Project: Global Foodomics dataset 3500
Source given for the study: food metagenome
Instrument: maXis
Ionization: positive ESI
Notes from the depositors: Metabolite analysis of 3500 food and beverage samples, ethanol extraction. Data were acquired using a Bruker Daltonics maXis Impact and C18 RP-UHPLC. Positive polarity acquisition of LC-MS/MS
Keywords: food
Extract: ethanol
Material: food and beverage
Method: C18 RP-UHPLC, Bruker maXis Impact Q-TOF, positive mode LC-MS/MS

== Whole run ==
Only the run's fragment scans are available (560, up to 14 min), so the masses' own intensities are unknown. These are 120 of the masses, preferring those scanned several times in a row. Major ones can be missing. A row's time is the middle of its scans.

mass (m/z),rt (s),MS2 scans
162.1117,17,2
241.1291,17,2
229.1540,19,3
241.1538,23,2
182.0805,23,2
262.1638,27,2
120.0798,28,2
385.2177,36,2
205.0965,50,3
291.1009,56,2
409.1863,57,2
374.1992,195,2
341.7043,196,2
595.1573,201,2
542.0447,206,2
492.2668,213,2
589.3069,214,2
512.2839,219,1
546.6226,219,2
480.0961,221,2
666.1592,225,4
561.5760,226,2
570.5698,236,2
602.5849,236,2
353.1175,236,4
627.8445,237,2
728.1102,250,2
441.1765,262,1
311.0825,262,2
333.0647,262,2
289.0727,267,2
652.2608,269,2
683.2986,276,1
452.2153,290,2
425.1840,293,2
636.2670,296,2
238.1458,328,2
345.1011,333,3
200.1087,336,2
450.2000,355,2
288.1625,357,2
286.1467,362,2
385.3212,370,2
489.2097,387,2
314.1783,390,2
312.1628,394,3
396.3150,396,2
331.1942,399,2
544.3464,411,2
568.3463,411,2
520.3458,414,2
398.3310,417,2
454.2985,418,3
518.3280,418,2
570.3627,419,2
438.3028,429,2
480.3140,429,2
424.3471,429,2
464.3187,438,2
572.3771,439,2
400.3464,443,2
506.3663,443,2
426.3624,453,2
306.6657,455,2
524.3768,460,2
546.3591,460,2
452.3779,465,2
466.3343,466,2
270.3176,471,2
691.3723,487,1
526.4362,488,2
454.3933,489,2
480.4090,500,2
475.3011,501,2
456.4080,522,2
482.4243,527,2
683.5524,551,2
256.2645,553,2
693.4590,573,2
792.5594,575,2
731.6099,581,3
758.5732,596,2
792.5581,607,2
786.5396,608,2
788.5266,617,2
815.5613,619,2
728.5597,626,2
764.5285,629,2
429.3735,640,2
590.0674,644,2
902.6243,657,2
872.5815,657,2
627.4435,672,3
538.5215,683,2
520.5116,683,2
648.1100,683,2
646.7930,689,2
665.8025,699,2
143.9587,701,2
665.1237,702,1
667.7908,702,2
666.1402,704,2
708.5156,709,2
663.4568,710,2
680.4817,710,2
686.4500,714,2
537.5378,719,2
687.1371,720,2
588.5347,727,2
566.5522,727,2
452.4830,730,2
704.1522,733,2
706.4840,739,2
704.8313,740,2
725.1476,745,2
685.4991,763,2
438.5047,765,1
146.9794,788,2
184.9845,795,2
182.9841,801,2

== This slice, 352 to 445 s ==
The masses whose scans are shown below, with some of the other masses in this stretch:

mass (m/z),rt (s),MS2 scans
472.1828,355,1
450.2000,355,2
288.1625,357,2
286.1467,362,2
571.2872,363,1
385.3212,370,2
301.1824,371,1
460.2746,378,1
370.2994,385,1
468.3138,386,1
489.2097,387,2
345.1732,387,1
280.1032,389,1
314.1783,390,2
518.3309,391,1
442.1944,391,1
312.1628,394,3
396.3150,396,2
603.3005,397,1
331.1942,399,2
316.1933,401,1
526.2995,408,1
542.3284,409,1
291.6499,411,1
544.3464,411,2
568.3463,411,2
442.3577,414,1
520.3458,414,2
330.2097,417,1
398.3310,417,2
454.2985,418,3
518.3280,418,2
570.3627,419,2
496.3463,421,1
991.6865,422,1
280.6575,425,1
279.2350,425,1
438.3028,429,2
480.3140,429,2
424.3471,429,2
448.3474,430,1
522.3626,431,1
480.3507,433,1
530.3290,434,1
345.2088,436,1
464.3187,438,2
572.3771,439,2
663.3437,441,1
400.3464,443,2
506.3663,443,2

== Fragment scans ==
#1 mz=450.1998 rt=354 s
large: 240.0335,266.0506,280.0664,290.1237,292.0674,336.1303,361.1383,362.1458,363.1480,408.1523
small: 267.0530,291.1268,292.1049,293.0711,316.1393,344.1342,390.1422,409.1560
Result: Ion formula probably C23H32NO6S+. Estimated probability 0.75.
Annotated peaks:
240.0335 C10H10NO4S+
266.0506 C12H12NO4S+
280.0664 C13H14NO4S+
290.1237 C16H20NO2S+
316.1393 C18H22NO2S+
344.1342 C19H22NO3S+
362.1458 C19H24NO4S+ (C4H8O2 lost)

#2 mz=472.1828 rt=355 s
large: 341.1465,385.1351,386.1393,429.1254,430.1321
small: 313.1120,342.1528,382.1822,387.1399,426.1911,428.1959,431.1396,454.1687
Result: Ion formula probably C23H31NNaO6S+. Another ion of the same compound would help confirm this. Estimated probability 0.68.
Annotated peaks:
313.1120 C15H21O5S+
426.1911 C22H29NNaO6+ (CH2S lost)
430.1321 C20H25NNaO6S+ (C3H6 lost)
454.1687 C23H29NNaO5S+ (H2O lost)

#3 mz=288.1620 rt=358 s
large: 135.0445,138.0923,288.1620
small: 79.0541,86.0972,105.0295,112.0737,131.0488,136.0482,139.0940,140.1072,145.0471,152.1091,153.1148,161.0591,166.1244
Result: Ion formula probably C17H22NO3+. This scan alone may not settle the call. Estimated probability 0.71.
Annotated peaks:
135.0445 C8H7O2+
138.0923 C8H12NO+
288.1620 precursor

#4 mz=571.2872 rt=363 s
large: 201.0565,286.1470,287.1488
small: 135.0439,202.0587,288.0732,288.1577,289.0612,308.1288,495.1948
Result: Ion formula probably C34H39N2O6+. This scan alone may not settle the call. Estimated probability 0.86.
Annotated peaks:
308.1288 C19H18NO3+

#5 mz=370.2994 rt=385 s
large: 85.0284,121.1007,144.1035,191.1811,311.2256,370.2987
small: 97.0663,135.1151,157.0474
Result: Ion formula probably C21H40NO4+. This scan alone may not settle the call. Estimated probability 0.52.
Annotated peaks:
85.0284 C4H5O2+
97.0663 C6H9O+
121.1007 C9H13+
135.1151 C10H15+
144.1035 C7H14NO2+
191.1811 C14H23+
370.2987 precursor

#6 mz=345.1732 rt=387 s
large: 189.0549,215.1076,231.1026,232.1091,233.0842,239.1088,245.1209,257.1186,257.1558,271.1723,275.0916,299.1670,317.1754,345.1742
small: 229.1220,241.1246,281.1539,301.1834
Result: [M+H]+ of C20H24O5; best candidate, uncertain: Galdosol, CC(C)c1cc2c(c(O)c1O)C13CCCC(C)(C)C1C(OC3=O)C2=O. Estimated probability 0.62.
Structure candidates for C20H24O5 [M+H]+, most likely first:
Galdosol, CC(C)c1cc2c(c(O)c1O)C13CCCC(C)(C)C1C(OC3=O)C2=O: 62%
CC(C)c1cc2c(c(O)c1O)C13CCCC(C)(C)C1C(=O)C2OC3=O: 11%
rosmadial, CC(C)c1cc(C=O)c2c(c1O)OC(=O)C21CCCC(C)(C)C1C=O: 9%
other: 18%
Annotated peaks:
189.0549 C11H9O3+
215.1076 C14H15O2+
229.1220 C15H17O2+
231.1026 C14H15O3+
239.1088 C16H15O2+
241.1246 C16H17O2+
257.1186 C16H17O3+ (C4H8O2 lost)
257.1558 C17H21O2+ (C3H4O3 lost)
275.0916 C15H15O5+ (C5H10 lost)
281.1539 C19H21O2+ (CH2O2 + H2O lost)
299.1670 C19H23O3+ (CH2O2 lost)
317.1754 C19H25O4+ (CO lost)

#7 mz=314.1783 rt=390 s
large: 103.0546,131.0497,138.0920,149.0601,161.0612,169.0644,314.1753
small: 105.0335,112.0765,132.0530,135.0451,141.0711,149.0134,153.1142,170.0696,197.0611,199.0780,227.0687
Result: Ion formula probably C19H24NO3+. Estimated probability 0.73.
Annotated peaks:
103.0546 C8H7+
105.0335 C7H5O+
131.0497 C9H7O+
135.0451 C8H7O2+
138.0920 C8H12NO+
141.0711 C11H9+
149.0601 C9H9O2+
161.0612 C10H9O2+
169.0644 C12H9O+
314.1753 precursor

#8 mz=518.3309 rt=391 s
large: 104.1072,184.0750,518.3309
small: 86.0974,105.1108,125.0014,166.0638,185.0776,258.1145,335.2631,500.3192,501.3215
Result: Likely formula C26H48NO7P ([M+H]+, ion C26H49NO7P+). Estimated probability 0.89. Class: Glycerophospholipids.
Annotated peaks:
104.1072 C5H14NO+
125.0014 C2H6O4P+

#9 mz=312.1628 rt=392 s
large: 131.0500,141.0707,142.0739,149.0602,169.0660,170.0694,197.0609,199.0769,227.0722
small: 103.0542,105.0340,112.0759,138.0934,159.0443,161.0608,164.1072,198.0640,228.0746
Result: Ion formula probably C16H26NO3S+. Estimated probability 0.63.
Annotated peaks:
103.0542 C8H7+
105.0340 C7H5O+
112.0759 C6H10NO+
131.0500 C9H7O+
141.0707 C11H9+
149.0602 C9H9O2+
159.0443 C10H7O2+
161.0608 C10H9O2+
164.1072 C10H14NO+
197.0609 C10H13O2S+
199.0769 C10H15O2S+
227.0722 C11H15O3S+ (C5H11N lost)

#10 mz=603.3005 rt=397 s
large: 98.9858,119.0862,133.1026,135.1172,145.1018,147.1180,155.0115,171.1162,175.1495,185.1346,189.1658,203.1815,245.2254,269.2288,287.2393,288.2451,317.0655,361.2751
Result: Ion formula probably C29H48O11P+. Estimated probability 0.73.
Annotated peaks:
98.9858 H4O4P+
119.0862 C9H11+
133.1026 C10H13+
135.1172 C10H15+
145.1018 C11H13+
147.1180 C11H15+
171.1162 C13H15+
175.1495 C13H19+
189.1658 C14H21+
203.1815 C15H23+
245.2254 C18H29+
269.2288 C20H29+
287.2393 C20H31O+
361.2751 C23H37O3+

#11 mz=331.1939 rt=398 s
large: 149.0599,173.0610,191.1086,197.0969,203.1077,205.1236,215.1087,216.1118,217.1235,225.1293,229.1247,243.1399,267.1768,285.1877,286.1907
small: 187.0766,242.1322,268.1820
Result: [M+H]+ of C20H26O4; a weak lead is Carnosol, CC(C)c1cc2c(c(O)c1O)C13CCCC(C)(C)C1CC2OC3=O or something close to it. This scan alone may not settle the call. Estimated probability 0.53.
Structure candidates for C20H26O4 [M+H]+, most likely first:
Carnosol, CC(C)c1cc2c(c(O)c1O)C13CCCC(C)(C)C1CC2OC3=O: 42%
CC(C)c1cc(O)c2c(c1O)C1CC3C(C)(C)CCCC23C(=O)O1: 5%
CC(C)c1cc2c(c(O)c1O)C1C3CCC(C)(C)C1CC2OC3=O: 4%
CC(C)c1cc2c(c(O)c1O)C1(C(=O)O)CCCC3(C)CC31CC2: 3%
other: 46%
Annotated peaks:
149.0599 C9H9O2+
173.0610 C11H9O2+
187.0766 C12H11O2+
191.1086 C12H15O2+
197.0969 C14H13O+
203.1077 C13H15O2+
205.1236 C13H17O2+
215.1087 C14H15O2+
217.1235 C14H17O2+
225.1293 C16H17O+
229.1247 C15H17O2+
243.1399 C16H19O2+ (C4H8O2 lost)
267.1768 C19H23O+ (CH2O2 + H2O lost)
285.1877 C19H25O2+ (CH2O2 lost)

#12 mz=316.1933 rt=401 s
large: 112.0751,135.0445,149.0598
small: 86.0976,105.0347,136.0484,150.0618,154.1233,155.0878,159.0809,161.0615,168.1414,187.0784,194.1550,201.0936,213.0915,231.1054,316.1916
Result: Likely piperettine, O=C(CCCCC=Cc1ccc2c(c1)OCO2)N1CCCCC1 (C19H25NO3, [M+H]+). This scan alone may not settle the call. Estimated probability 0.71.
Structure candidates for C19H25NO3 [M+H]+, most likely first:
piperettine, O=C(CCCCC=Cc1ccc2c(c1)OCO2)N1CCCCC1: 71%
other: 29%
Annotated peaks:
86.0976 C5H12N+ (piece *N1CCCCC1)
105.0347 C7H5O+
112.0751 C6H10NO+ (piece *C(=O)N1CCCCC1)
135.0445 C8H7O2+
149.0598 C9H9O2+ (piece *C=Cc1ccc2c(c1)OCO2)
194.1550 C12H20NO+ (piece *C=CCCCCC(=O)N1CCCCC1)
316.1916 precursor

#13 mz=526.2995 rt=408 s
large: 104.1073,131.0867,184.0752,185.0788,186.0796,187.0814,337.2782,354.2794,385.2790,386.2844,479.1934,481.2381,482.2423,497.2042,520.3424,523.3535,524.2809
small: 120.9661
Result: Ion formula C27H45NO7P+; adduct and structure open. This scan alone may not settle the call. Estimated probability 0.90.
Annotated peaks:
104.1073 C5H14NO+
131.0867 C10H11+
481.2381 C25H38O7P+ (C2H7N lost)

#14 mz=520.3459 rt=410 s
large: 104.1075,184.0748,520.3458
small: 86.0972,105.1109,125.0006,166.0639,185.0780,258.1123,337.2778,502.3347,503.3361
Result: Likely formula C26H50NO7P ([M+H]+, ion C26H51NO7P+). Estimated probability 0.98. Class: Glycerophospholipids.
Annotated peaks:
104.1075 C5H14NO+
125.0006 C2H6O4P+

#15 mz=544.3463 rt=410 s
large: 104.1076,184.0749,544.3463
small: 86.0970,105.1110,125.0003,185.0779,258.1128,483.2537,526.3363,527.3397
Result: Probably LPC 20:4, C28H50NO7P, as [M+H]+. Estimated probability 0.89.
Annotated peaks:
104.1076 C5H14NO+
125.0003 C2H6O4P+

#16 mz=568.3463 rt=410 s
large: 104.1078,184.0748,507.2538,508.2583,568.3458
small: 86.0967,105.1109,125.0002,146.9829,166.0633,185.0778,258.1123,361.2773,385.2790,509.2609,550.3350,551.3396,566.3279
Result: Tentatively the lipid LPC 22:6 (C30H50NO7P, [M+H]+). Estimated probability 0.54.
Annotated peaks:
86.0967 C5H12N+
104.1078 C5H14NO+
125.0002 C2H6O4P+
146.9829 C4H4O4P+
550.3350 C30H49NO6P+ (H2O lost)
568.3458 precursor

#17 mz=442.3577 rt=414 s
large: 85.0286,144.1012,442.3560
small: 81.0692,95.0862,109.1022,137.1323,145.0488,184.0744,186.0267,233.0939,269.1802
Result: Ion formula probably C25H48NO5+. This scan alone may not settle the call. Estimated probability 0.85.
Annotated peaks:
81.0692 C6H9+
85.0286 C4H5O2+
95.0862 C7H11+
109.1022 C8H13+
137.1323 C10H17+
144.1012 C7H14NO2+
145.0488 C6H9O4+
442.3560 precursor

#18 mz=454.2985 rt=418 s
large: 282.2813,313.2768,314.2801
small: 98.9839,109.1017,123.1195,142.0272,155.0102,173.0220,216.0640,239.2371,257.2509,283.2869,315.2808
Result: Probably LPE 16:0, C21H44NO7P, as [M+H]+. Estimated probability 0.84.
Annotated peaks:
282.2813 C18H36NO+
313.2768 C19H37O3+

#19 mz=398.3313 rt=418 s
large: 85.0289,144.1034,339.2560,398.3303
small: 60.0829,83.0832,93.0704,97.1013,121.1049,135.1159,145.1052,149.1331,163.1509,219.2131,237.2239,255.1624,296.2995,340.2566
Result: Ion formula probably C23H44NO4+. This scan alone may not settle the call. Estimated probability 0.88.
Annotated peaks:
85.0289 C4H5O2+
135.1159 C10H15+
144.1034 C7H14NO2+
149.1331 C11H17+
237.2239 C16H29O+
339.2560 C20H35O4+ (C3H9N lost)
398.3303 precursor

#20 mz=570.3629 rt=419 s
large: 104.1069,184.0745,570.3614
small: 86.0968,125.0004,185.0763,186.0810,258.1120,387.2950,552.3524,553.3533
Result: Ion formula probably C30H53NO7P+. This scan alone may not settle the call. Estimated probability 0.69.
Annotated peaks:
104.1069 C5H14NO+
570.3614 precursor

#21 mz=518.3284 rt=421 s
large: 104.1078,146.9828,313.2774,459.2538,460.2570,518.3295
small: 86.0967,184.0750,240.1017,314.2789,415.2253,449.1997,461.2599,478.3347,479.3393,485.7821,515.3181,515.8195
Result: Ion formula C24H50NNaO7P+; adduct and structure open.

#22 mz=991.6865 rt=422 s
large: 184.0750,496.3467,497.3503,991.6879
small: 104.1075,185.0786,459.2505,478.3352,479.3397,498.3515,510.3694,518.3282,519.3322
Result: Tentatively the lipid LPC 16:0 (C24H50NO7P, [2M+H]+). Another ion of the same compound would help confirm this. Estimated probability 0.53.
Annotated peaks:
104.1075 C5H14NO+

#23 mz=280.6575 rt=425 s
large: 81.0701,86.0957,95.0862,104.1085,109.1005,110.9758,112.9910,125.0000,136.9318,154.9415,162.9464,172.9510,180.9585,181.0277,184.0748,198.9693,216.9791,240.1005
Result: Reads as inorganic or metal-containing ion. This scan alone may not settle the call. Estimated probability 0.68.

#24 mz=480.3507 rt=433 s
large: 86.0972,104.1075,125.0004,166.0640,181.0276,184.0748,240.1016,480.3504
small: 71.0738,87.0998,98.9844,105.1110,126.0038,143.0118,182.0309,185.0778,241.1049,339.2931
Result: Ion formula C24H51NO6P+; adduct and structure open.

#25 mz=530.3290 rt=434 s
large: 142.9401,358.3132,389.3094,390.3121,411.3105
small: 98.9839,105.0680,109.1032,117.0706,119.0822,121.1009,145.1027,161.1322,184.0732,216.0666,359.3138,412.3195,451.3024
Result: Ion formula C27H49NO7P+; adduct and structure open. Some main peaks are unassigned, so the spectrum may be mixed.

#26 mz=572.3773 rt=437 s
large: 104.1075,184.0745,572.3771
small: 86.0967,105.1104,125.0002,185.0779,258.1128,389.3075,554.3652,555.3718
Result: Tentatively the lipid LPC 22:4 (C30H54NO7P, [M+H]+). Estimated probability 0.53.
Annotated peaks:
104.1075 C5H14NO+
125.0002 C2H6O4P+
554.3652 C30H53NO6P+ (H2O lost)
572.3771 precursor

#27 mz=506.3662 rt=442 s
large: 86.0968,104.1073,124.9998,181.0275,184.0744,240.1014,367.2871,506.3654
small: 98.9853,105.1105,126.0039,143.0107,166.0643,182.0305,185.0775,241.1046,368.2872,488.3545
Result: Tentatively the lipid LPC O-18:2 (C26H52NO6P, [M+H]+). Estimated probability 0.51.
Annotated peaks:
86.0968 C5H12N+
104.1073 C5H14NO+
124.9998 C2H6O4P+
506.3654 precursor

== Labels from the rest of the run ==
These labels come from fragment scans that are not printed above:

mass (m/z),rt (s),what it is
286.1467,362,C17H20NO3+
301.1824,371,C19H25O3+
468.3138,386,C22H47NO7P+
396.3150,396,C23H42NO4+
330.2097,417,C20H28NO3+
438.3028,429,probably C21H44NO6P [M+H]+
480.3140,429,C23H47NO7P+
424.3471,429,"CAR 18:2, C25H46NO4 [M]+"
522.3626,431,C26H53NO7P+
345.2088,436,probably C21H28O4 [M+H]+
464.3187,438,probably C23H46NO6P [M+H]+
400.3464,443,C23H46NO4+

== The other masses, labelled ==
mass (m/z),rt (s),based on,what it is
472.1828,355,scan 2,tentatively C23H31NNaO6S+
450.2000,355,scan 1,tentatively C23H32NO6S+
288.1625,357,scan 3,tentatively C17H22NO3+
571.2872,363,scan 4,tentatively C34H39N2O6+
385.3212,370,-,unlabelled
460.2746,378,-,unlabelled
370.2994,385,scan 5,tentatively C21H40NO4+
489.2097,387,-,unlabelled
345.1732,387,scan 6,"tentatively Galdosol, C20H24O5 [M+H]+"
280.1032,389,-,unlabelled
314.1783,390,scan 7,tentatively C19H24NO3+
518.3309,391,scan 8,probably C26H48NO7P [M+H]+
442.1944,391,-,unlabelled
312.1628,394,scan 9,tentatively C16H26NO3S+
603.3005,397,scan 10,tentatively C29H48O11P+
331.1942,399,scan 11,"tentatively Carnosol or an isomer, C20H26O4 [M+H]+"
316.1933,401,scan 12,"likely piperettine, C19H25NO3 [M+H]+"
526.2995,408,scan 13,probably C27H45NO7P+
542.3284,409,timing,probably [M+Na]+ of the molecule that gives 520.3458 (C26H50NO7P)
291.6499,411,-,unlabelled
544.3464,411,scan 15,"likely LPC 20:4, C28H50NO7P [M+H]+"
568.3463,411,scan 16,"tentatively LPC 22:6, C30H50NO7P [M+H]+"
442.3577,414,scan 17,tentatively C25H48NO5+
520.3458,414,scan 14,probably C26H50NO7P [M+H]+
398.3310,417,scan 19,tentatively C23H44NO4+
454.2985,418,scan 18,"likely LPE 16:0, C21H44NO7P [M+H]+"
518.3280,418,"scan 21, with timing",probably [M+Na]+ of the molecule that gives 991.6865 (tentatively LPC 16:0)
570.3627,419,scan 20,tentatively C30H53NO7P+
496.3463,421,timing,probably [M+H]+ of the molecule that gives 991.6865 (tentatively LPC 16:0)
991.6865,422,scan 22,"tentatively LPC 16:0, C24H50NO7P [2M+H]+"
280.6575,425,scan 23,probably an inorganic or metal-containing ion
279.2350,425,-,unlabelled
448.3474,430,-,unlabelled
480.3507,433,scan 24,probably C24H51NO6P+
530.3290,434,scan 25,probably C27H49NO7P+ (the spectrum may be mixed)
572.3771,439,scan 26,"tentatively LPC 22:4, C30H54NO7P [M+H]+"
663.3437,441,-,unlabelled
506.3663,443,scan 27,"tentatively LPC O-18:2, C26H52NO6P [M+H]+"

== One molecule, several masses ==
- At 414 s, 2 masses probably come from one molecule, C26H50NO7P: 520.3458 [M+H]+ and 542.3284 [M+Na]+.
- At 422 s, 3 masses probably come from one molecule, tentatively LPC 16:0 (C24H50NO7P): 991.6865 [2M+H]+, 496.3463 [M+H]+ and 518.3280 [M+Na]+.